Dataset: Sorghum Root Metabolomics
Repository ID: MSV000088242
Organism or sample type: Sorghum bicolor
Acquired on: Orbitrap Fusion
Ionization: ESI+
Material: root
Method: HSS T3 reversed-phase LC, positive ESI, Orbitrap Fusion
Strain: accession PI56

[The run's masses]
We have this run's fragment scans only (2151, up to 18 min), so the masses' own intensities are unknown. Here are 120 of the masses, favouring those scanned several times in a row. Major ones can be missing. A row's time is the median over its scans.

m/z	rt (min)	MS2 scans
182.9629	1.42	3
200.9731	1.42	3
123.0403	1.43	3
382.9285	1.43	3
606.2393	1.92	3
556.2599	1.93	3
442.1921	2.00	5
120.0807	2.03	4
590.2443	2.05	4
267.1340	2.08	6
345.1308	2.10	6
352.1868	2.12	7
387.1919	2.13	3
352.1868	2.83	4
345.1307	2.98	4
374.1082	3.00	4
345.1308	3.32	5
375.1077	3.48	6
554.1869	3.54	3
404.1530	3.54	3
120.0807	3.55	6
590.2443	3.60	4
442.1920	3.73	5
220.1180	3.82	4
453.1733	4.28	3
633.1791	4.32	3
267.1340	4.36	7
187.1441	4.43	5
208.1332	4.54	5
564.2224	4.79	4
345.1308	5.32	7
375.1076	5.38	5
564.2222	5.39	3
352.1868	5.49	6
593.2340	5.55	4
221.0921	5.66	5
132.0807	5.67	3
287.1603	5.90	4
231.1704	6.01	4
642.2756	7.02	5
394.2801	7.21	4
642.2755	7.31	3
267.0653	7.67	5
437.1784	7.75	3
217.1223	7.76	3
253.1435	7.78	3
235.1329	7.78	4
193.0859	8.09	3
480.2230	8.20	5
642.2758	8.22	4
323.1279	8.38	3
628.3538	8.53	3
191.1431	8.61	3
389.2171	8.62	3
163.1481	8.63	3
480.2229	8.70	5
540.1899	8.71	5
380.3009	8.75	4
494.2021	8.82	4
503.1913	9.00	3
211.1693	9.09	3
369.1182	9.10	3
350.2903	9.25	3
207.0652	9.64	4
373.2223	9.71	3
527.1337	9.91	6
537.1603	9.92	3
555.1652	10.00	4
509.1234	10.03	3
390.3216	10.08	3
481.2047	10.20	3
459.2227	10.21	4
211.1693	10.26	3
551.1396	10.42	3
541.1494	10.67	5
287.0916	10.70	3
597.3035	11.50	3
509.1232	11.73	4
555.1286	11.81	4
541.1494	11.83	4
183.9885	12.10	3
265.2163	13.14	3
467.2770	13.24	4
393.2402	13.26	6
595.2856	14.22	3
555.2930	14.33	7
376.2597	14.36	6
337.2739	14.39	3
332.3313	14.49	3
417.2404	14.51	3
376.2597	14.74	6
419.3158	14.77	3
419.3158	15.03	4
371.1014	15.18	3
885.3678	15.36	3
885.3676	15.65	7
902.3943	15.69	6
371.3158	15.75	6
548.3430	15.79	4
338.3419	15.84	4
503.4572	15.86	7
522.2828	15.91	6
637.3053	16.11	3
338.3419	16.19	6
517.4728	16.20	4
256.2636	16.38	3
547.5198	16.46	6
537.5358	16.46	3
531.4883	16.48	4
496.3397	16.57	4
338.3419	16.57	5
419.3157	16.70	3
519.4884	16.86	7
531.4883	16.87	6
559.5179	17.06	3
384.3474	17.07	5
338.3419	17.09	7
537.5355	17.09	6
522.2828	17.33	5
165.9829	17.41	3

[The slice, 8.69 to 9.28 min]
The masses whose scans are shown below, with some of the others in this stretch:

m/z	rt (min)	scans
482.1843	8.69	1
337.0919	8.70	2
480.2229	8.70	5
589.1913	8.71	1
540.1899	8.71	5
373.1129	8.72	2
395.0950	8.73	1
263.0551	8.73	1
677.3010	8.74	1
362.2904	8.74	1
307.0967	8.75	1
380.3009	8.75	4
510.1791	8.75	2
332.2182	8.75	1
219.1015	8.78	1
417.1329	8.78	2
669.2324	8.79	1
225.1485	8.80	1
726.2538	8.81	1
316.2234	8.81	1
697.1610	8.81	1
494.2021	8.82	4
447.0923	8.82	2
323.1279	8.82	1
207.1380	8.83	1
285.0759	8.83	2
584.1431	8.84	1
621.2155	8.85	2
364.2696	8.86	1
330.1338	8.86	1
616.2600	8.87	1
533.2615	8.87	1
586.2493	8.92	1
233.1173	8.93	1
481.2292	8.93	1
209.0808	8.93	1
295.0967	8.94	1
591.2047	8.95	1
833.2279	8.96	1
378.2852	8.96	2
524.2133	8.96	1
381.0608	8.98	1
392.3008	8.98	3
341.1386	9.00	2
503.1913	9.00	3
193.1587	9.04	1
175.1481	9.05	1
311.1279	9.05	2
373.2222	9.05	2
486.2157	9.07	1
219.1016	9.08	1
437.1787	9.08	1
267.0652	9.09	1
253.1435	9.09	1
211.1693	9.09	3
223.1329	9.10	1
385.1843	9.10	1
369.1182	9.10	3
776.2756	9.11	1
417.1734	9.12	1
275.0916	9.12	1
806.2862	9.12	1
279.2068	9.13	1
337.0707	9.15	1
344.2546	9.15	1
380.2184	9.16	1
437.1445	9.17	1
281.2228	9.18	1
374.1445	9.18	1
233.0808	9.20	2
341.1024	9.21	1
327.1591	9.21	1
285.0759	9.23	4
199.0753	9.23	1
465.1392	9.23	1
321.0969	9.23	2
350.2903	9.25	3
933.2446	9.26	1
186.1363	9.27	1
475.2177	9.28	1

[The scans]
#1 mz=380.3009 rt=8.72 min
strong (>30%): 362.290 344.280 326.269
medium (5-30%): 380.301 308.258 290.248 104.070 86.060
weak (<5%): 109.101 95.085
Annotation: Likely formula C19H41NO6 ([M+H]+, ion C19H42NO6+).

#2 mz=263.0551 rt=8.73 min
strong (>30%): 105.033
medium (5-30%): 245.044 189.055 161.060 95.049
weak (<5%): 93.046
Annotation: Likely formula C13H10O6 ([M+H]+, ion C13H11O6+). (p = 0.97)

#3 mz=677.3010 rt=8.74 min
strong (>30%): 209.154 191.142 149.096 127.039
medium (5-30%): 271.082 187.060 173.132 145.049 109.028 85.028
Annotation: Likely formula C31H48O16 ([M+H]+, ion C31H49O16+). (p = 0.80)

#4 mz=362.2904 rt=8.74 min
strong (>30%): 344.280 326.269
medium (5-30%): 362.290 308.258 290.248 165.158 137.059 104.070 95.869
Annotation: Comes out with scan 1, and the two masses fit one molecule, C19H41NO6, as [M+H]+ there and [M+H-H2O]+ here. That would make the ion C19H40NO5+.

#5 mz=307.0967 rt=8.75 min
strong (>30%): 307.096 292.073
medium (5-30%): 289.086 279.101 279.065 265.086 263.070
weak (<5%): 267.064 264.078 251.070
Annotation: Ion formula C19H15O4+; adduct and structure open. (p = 1.00)

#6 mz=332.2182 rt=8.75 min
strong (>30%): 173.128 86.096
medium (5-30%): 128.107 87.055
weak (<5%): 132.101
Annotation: Likely formula C15H29N3O5 ([M+H]+, ion C15H30N3O5+). (p = 0.98).
Candidates for C15H29N3O5 [M+H]+, with the chance of each:
- Ser-Ile-Ile, CCC(C)C(NC(=O)C(NC(=O)C(N)CO)C(C)CC)C(=O)O 0.16
- Ser-Ile-Leu, CCC(C)C(NC(=O)C(N)CO)C(=O)NC(CC(C)C)C(=O)O 0.10
- Ser-Leu-Leu, CC(C)CC(NC(=O)C(CC(C)C)NC(=O)C(N)CO)C(=O)O 0.04
- Ser-Leu-Ile, CCC(C)C(NC(=O)C(CC(C)C)NC(=O)C(N)CO)C(=O)O 0.04
- other 0.66

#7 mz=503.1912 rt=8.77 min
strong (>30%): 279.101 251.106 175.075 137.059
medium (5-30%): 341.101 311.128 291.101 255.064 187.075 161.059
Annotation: Ion formula C26H31O10+; adduct and structure open. (p = 1.00)

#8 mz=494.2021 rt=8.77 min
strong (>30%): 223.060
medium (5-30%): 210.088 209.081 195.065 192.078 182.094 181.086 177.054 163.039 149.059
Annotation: Likely formula C24H28O10 ([M+NH4]+, ion C24H32NO10+). (p = 0.99).
Candidates for C24H28O10 [M+NH4]+, with the chance of each:
- COc1cc(C(=O)C(COC(C)=O)Oc2c(OC)cc(C)cc2OC)cc(OC)c1OC(C)=O 0.08
- COc1cc(C(OC(C)=O)C(C)Oc2c(OC)cc(C=CC(=O)O)cc2OC)cc(OC)c1O (in silico) 0.04
- other 0.88

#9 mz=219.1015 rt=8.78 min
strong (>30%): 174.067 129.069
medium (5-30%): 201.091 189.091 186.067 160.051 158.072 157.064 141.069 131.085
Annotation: Ion formula C13H15O3+; adduct and structure open. (p = 1.00)

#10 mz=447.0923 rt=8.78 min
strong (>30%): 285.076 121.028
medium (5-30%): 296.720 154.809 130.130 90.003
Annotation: Ion formula probably C21H19O11+. (p = 0.83)

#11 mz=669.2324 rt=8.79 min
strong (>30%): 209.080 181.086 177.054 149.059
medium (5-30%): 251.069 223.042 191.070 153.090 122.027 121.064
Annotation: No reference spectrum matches. No formula scored well. Low-mass fragments fit 121.064 C8H9O+.

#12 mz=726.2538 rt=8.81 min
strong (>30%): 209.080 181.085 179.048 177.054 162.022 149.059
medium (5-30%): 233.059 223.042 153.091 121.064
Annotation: Ion formula probably C32H44N3O14S+. (p = 0.84).
Candidates for C32H43N3O14S [M+H]+, with the chance of each:
- COc1cc(C(SCC(NC(=O)CCC(N)C(=O)O)C(=O)NCC(=O)O)C(CO)Oc2c(OC)cc(C=CCO)cc2OC)cc(OC)c1O (in silico) 0.12
- other 0.88

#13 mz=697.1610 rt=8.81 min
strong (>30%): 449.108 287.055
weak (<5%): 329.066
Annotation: [M+H]+ of C30H32O19; probably Kaempferol 3-(6''-malonylglucoside)-7-glucoside, O=C(O)CC(=O)OCC1OC(Oc2c(-c3ccc(O)cc3)oc3cc(OC4OC(CO)C(O)C(O)C4O)cc(O)c3c2=O)C(O)C(O)C1O or a near isomer. (p = 0.86).
Candidates, with the chance of each:
- Kaempferol 3-(6''-malonylglucoside)-7-glucoside, O=C(O)CC(=O)OCC1OC(Oc2c(-c3ccc(O)cc3)oc3cc(OC4OC(CO)C(O)C(O)C4O)cc(O)c3c2=O)C(O)C(O)C1O as [M+H]+ 0.08
- O=C(O)CC(=O)OCC1OC(Oc2cc3c(O)cc(O)cc3[o+]c2-c2ccc(O)c(OC3OC(CO)C(O)C(O)C3O)c2)C(O)C(O)C1O as [M]+ 0.08
- Cyanidin 3-(6''-malonylglucoside)-5-glucoside, O=C(O)CC(=O)OCC1OC(Oc2cc3c(OC4OC(CO)C(O)C(O)C4O)cc(O)cc3[o+]c2-c2ccc(O)c(O)c2)C(O)C(O)C1O as [M]+ 0.04
- O=C(O)CC(=O)OCC1OC(Oc2c(-c3ccc(OC4OC(CO)C(O)C(O)C4O)cc3)oc3cc(O)cc(O)c3c2=O)C(O)C(O)C1O as [M+H]+ (in silico) 0.03
- other 0.77

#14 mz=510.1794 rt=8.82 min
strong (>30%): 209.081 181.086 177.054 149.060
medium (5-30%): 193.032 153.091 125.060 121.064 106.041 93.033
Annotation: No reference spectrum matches. Candidate ion formulas, none certain: C18H33NNaO14+ 0.36. Low-mass fragments fit 153.091 C9H13O2+, 125.060 C7H9O2+, 121.064 C8H9O+, 93.033 C6H5O+.

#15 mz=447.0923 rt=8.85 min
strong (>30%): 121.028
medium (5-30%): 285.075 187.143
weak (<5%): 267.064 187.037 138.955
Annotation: Ion formula probably C21H19O11+. (p = 0.74)

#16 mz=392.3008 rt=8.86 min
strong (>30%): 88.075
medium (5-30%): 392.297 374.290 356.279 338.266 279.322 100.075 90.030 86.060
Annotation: Likely formula C20H41NO6 ([M+H]+, ion C20H42NO6+). (p = 0.90)

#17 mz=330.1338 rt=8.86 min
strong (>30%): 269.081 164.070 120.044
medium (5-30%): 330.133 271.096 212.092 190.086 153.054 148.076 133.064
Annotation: Likely formula C18H19NO5 ([M+H]+, ion C18H20NO5+). (p = 0.95)

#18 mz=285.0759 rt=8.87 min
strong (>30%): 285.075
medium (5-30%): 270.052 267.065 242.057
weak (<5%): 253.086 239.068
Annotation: Ion formula C16H13O5+; adduct and structure open. Possibly formed in the source. (p = 1.00)

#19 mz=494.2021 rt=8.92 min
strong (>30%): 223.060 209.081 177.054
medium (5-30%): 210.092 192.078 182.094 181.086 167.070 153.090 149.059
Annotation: Likely formula C24H28O10 ([M+NH4]+, ion C24H32NO10+). (p = 0.99).
Candidates for C24H28O10 [M+NH4]+, with the chance of each:
- COc1cc(C(=O)C(COC(C)=O)Oc2c(OC)cc(C)cc2OC)cc(OC)c1OC(C)=O 0.08
- COc1cc(C(OC(C)=O)C(C)Oc2c(OC)cc(C=CC(=O)O)cc2OC)cc(OC)c1O (in silico) 0.04
- other 0.88

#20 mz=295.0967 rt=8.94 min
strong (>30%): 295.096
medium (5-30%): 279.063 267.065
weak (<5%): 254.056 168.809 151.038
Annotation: Ion formula C18H15O4+; adduct and structure open. (p = 0.99).
Candidates for C18H14O4 [M+H]+, with the chance of each:
- 5,7-dihydroxy-2-phenyl-6-prop-2-enylchromen-4-one, C=CCc1c(O)cc2oc(-c3ccccc3)cc(=O)c2c1O 0.14
- 5,7-dihydroxy-2-phenyl-8-prop-2-enylchromen-4-one, C=CCc1c(O)cc(O)c2c(=O)cc(-c3ccccc3)oc12 0.14
- 5-hydroxy-2-phenyl-7-prop-2-enoxychromen-4-one, C=CCOc1cc(O)c2c(=O)cc(-c3ccccc3)oc2c1 0.11
- other 0.61

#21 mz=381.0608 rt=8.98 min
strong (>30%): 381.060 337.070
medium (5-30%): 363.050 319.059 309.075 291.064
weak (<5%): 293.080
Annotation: Ion formula probably C20H13O8+. (p = 0.73)

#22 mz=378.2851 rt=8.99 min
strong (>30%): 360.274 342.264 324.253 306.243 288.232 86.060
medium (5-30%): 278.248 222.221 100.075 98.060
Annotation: Ion formula C19H40NO6+; adduct and structure open. (p = 0.99)

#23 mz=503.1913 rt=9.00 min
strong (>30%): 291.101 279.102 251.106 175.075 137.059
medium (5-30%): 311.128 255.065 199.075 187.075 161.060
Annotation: Ion formula C26H31O10+; adduct and structure open. (p = 1.00)

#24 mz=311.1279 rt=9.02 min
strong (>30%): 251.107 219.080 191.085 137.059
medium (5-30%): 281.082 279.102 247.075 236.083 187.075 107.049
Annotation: Ion formula C19H19O4+; adduct and structure open. (p = 1.00)

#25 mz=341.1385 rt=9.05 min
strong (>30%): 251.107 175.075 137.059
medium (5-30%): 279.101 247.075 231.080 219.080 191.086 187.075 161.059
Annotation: Ion formula C20H21O5+; adduct and structure open. (p = 1.00).
Candidates for C20H22O6 [M+H-H2O]+, with the chance of each:
- Dehydrodiconiferyl alcohol, COc1cc(C2Oc3c(OC)cc(C=CCO)cc3C2CO)ccc1O 0.09
- COc1cc(C2Oc3cc(C=CCO)cc(OC)c3C2CO)ccc1O 0.03
- other 0.88

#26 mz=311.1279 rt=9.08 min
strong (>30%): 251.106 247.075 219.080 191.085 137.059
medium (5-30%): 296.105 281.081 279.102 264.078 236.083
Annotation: Ion formula C19H19O4+; adduct and structure open. (p = 1.00)

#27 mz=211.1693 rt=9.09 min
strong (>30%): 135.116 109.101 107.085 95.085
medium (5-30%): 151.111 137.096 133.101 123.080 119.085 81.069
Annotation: Ion formula C13H23O2+; adduct and structure open. (p = 1.00)

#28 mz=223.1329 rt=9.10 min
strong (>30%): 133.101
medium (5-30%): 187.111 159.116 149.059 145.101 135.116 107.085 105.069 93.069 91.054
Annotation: Ion formula C13H19O3+; adduct and structure open. (p = 1.00)

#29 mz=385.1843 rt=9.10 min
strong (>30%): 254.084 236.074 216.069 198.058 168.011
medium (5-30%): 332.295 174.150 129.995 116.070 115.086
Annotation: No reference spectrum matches. No formula scored well. Low-mass fragments fit 116.070 C5H10NO2+, 115.086 C5H11N2O+.

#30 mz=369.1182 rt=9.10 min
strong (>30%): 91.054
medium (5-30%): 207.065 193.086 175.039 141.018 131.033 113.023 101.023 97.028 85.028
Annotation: Ion formula C17H21O9+; adduct and structure open. (p = 0.96) Class: Organooxygen compounds.

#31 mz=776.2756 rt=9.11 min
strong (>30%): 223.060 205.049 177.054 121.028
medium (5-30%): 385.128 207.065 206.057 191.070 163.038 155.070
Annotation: Likely formula C37H42O17 ([M+NH4]+, ion C37H46NO17+). (p = 0.93)

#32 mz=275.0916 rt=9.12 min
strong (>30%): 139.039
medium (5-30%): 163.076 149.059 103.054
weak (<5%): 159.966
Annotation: Likely formula C15H14O5 ([M+H]+, ion C15H15O5+). (p = 0.99). Class: Flavonoids.
Candidates for C15H14O5 [M+H]+, with the chance of each:
- Luteoliflavan, Oc1cc(O)c2c(c1)OC(c1ccc(O)c(O)c1)CC2 0.12
- Afzelechin, Oc1ccc(C2Oc3cc(O)cc(O)c3CC2O)cc1 0.12
- other 0.76

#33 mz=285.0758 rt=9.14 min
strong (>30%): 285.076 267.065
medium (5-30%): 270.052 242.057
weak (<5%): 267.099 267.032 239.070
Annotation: Likely formula C16H12O5 ([M+H]+, ion C16H13O5+). (p = 0.97)

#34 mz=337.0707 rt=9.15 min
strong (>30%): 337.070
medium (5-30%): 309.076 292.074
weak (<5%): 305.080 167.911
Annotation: Ion formula probably C19H13O6+.

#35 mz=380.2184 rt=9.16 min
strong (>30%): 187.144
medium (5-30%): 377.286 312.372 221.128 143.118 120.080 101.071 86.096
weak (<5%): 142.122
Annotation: Likely formula C19H29N3O5 ([M+H]+, ion C19H30N3O5+). (p = 0.96).
Candidates for C19H29N3O5 [M+H]+, with the chance of each:
- Thr-Ile-Phe, CCC(C)C(NC(=O)C(N)C(C)O)C(=O)NC(Cc1ccccc1)C(=O)O 0.44
- Thr-Leu-Phe, CC(C)CC(NC(=O)C(N)C(C)O)C(=O)NC(Cc1ccccc1)C(=O)O 0.07
- other 0.49

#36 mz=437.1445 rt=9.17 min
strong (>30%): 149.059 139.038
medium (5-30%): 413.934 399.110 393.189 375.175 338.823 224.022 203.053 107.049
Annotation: Ion formula probably C21H25O10+. This ion alone may not settle the call. (p = 0.74)

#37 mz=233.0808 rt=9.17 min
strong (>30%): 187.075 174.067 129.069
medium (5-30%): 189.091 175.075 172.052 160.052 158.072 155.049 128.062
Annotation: Likely formula C13H12O4 ([M+H]+, ion C13H13O4+). (p = 0.75)

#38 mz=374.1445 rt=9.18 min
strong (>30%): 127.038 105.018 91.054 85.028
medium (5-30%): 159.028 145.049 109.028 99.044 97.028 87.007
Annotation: Ion formula C16H24NO9+; adduct and structure open. (p = 1.00)

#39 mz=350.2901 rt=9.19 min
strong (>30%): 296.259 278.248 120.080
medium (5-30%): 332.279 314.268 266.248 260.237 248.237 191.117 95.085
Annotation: Likely formula C18H39NO5 ([M+H]+, ion C18H40NO5+). (p = 0.83)

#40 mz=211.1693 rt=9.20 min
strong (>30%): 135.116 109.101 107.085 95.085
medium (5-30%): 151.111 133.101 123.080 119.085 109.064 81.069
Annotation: Ion formula C13H23O2+; adduct and structure open. (p = 1.00)

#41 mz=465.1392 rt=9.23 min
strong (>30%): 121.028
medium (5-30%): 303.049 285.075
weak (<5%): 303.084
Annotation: Likely formula C22H24O11 ([M+H]+, ion C22H25O11+). (p = 0.91)

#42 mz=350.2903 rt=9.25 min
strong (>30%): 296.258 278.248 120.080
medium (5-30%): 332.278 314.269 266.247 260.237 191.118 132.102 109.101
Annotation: Likely formula C18H39NO5 ([M+H]+, ion C18H40NO5+). (p = 0.82)

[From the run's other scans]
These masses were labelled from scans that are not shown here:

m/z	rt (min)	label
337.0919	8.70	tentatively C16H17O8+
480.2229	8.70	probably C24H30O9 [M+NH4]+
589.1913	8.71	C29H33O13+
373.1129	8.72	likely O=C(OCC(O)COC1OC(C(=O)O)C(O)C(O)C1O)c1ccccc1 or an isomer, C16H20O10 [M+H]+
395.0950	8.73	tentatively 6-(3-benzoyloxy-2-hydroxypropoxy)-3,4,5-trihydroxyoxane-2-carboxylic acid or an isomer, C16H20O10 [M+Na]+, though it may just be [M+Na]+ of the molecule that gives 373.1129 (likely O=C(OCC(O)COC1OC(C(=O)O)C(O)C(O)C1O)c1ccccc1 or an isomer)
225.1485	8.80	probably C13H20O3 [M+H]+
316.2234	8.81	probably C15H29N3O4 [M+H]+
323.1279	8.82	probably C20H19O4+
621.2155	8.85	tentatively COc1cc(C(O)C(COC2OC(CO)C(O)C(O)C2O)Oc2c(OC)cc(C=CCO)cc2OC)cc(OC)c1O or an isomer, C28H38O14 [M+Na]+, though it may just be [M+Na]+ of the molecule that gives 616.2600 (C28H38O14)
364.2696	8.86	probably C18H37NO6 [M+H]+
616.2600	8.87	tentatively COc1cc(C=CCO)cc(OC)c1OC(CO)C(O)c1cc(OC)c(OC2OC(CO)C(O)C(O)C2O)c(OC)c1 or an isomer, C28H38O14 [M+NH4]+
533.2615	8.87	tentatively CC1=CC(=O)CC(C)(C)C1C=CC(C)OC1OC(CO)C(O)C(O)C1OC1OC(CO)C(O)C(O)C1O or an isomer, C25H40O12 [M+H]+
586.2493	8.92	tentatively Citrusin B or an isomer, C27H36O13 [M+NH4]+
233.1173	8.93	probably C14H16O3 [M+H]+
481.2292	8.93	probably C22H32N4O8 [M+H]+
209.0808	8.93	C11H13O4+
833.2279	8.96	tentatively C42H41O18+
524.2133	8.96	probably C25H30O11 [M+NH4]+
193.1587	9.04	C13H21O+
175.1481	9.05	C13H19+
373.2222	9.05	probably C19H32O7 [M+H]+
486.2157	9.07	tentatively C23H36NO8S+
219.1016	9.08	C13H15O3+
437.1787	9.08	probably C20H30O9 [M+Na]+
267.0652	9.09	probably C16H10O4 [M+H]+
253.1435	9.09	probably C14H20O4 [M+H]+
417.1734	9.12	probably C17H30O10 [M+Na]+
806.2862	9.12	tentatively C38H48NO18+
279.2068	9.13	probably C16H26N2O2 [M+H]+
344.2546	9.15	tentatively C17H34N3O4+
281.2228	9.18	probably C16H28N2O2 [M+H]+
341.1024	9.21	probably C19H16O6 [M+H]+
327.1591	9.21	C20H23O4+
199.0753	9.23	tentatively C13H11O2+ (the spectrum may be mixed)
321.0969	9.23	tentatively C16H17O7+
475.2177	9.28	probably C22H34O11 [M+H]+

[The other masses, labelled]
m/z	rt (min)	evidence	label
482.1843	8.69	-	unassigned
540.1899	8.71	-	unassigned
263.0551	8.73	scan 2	probably C13H10O6 [M+H]+
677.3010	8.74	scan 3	probably C31H48O16 [M+H]+
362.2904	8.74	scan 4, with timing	probably [M+H-H2O]+ of the molecule that gives 380.3009 (C19H41NO6)
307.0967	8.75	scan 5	C19H15O4+
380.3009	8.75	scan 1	probably C19H41NO6 [M+H]+
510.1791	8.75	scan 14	unassigned
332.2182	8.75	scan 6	probably C15H29N3O5 [M+H]+
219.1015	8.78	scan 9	C13H15O3+
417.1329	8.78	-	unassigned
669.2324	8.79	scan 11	unassigned
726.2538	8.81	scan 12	tentatively C32H44N3O14S+
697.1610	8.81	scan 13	likely Kaempferol 3-(6''-malonylglucoside)-7-glucoside or an isomer, C30H32O19 [M+H]+
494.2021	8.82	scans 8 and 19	probably C24H28O10 [M+NH4]+
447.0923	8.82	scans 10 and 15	tentatively C21H19O11+
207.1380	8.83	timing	probably [M+H-H2O]+ of the molecule that gives 225.1485 (C13H20O3)
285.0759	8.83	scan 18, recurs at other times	C16H13O5+ (perhaps background, or a peak's tail)
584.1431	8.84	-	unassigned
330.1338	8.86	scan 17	probably C18H19NO5 [M+H]+
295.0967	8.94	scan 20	C18H15O4+
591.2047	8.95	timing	probably [M+Na]+ of the molecule that gives 586.2493 (tentatively Citrusin B or an isomer)
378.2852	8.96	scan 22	C19H40NO6+
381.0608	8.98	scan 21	tentatively C20H13O8+
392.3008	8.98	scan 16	probably C20H41NO6 [M+H]+
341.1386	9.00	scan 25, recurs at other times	C20H21O5+ (perhaps background, or a peak's tail)
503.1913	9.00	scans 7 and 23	C26H31O10+
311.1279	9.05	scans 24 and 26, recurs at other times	C19H19O4+ (perhaps background, or a peak's tail)
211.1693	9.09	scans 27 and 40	C13H23O2+
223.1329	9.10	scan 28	C13H19O3+
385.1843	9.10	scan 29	unassigned
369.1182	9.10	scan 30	C17H21O9+
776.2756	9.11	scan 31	probably C37H42O17 [M+NH4]+
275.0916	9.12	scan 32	probably C15H14O5 [M+H]+
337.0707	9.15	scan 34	tentatively C19H13O6+
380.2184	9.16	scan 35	probably C19H29N3O5 [M+H]+
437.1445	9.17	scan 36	tentatively C21H25O10+
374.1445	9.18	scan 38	C16H24NO9+
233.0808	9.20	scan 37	probably C13H12O4 [M+H]+
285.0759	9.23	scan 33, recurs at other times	probably C16H12O5 [M+H]+ (perhaps background, or a peak's tail)
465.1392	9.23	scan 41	probably C22H24O11 [M+H]+
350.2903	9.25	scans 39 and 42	probably C18H39NO5 [M+H]+
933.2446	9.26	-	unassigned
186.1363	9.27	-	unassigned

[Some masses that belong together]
- At 8.75 min, 2 masses probably come from one molecule, C19H41NO6: 380.3009 [M+H]+ and 362.2904 [M+H-H2O]+.
- At 8.80 min, 2 masses probably come from one molecule, C13H20O3: 225.1485 [M+H]+ and 207.1380 [M+H-H2O]+.
- At 8.92 min, 2 masses probably come from one molecule, tentatively Citrusin B or an isomer (C27H36O13): 586.2493 [M+NH4]+ and 591.2047 [M+Na]+.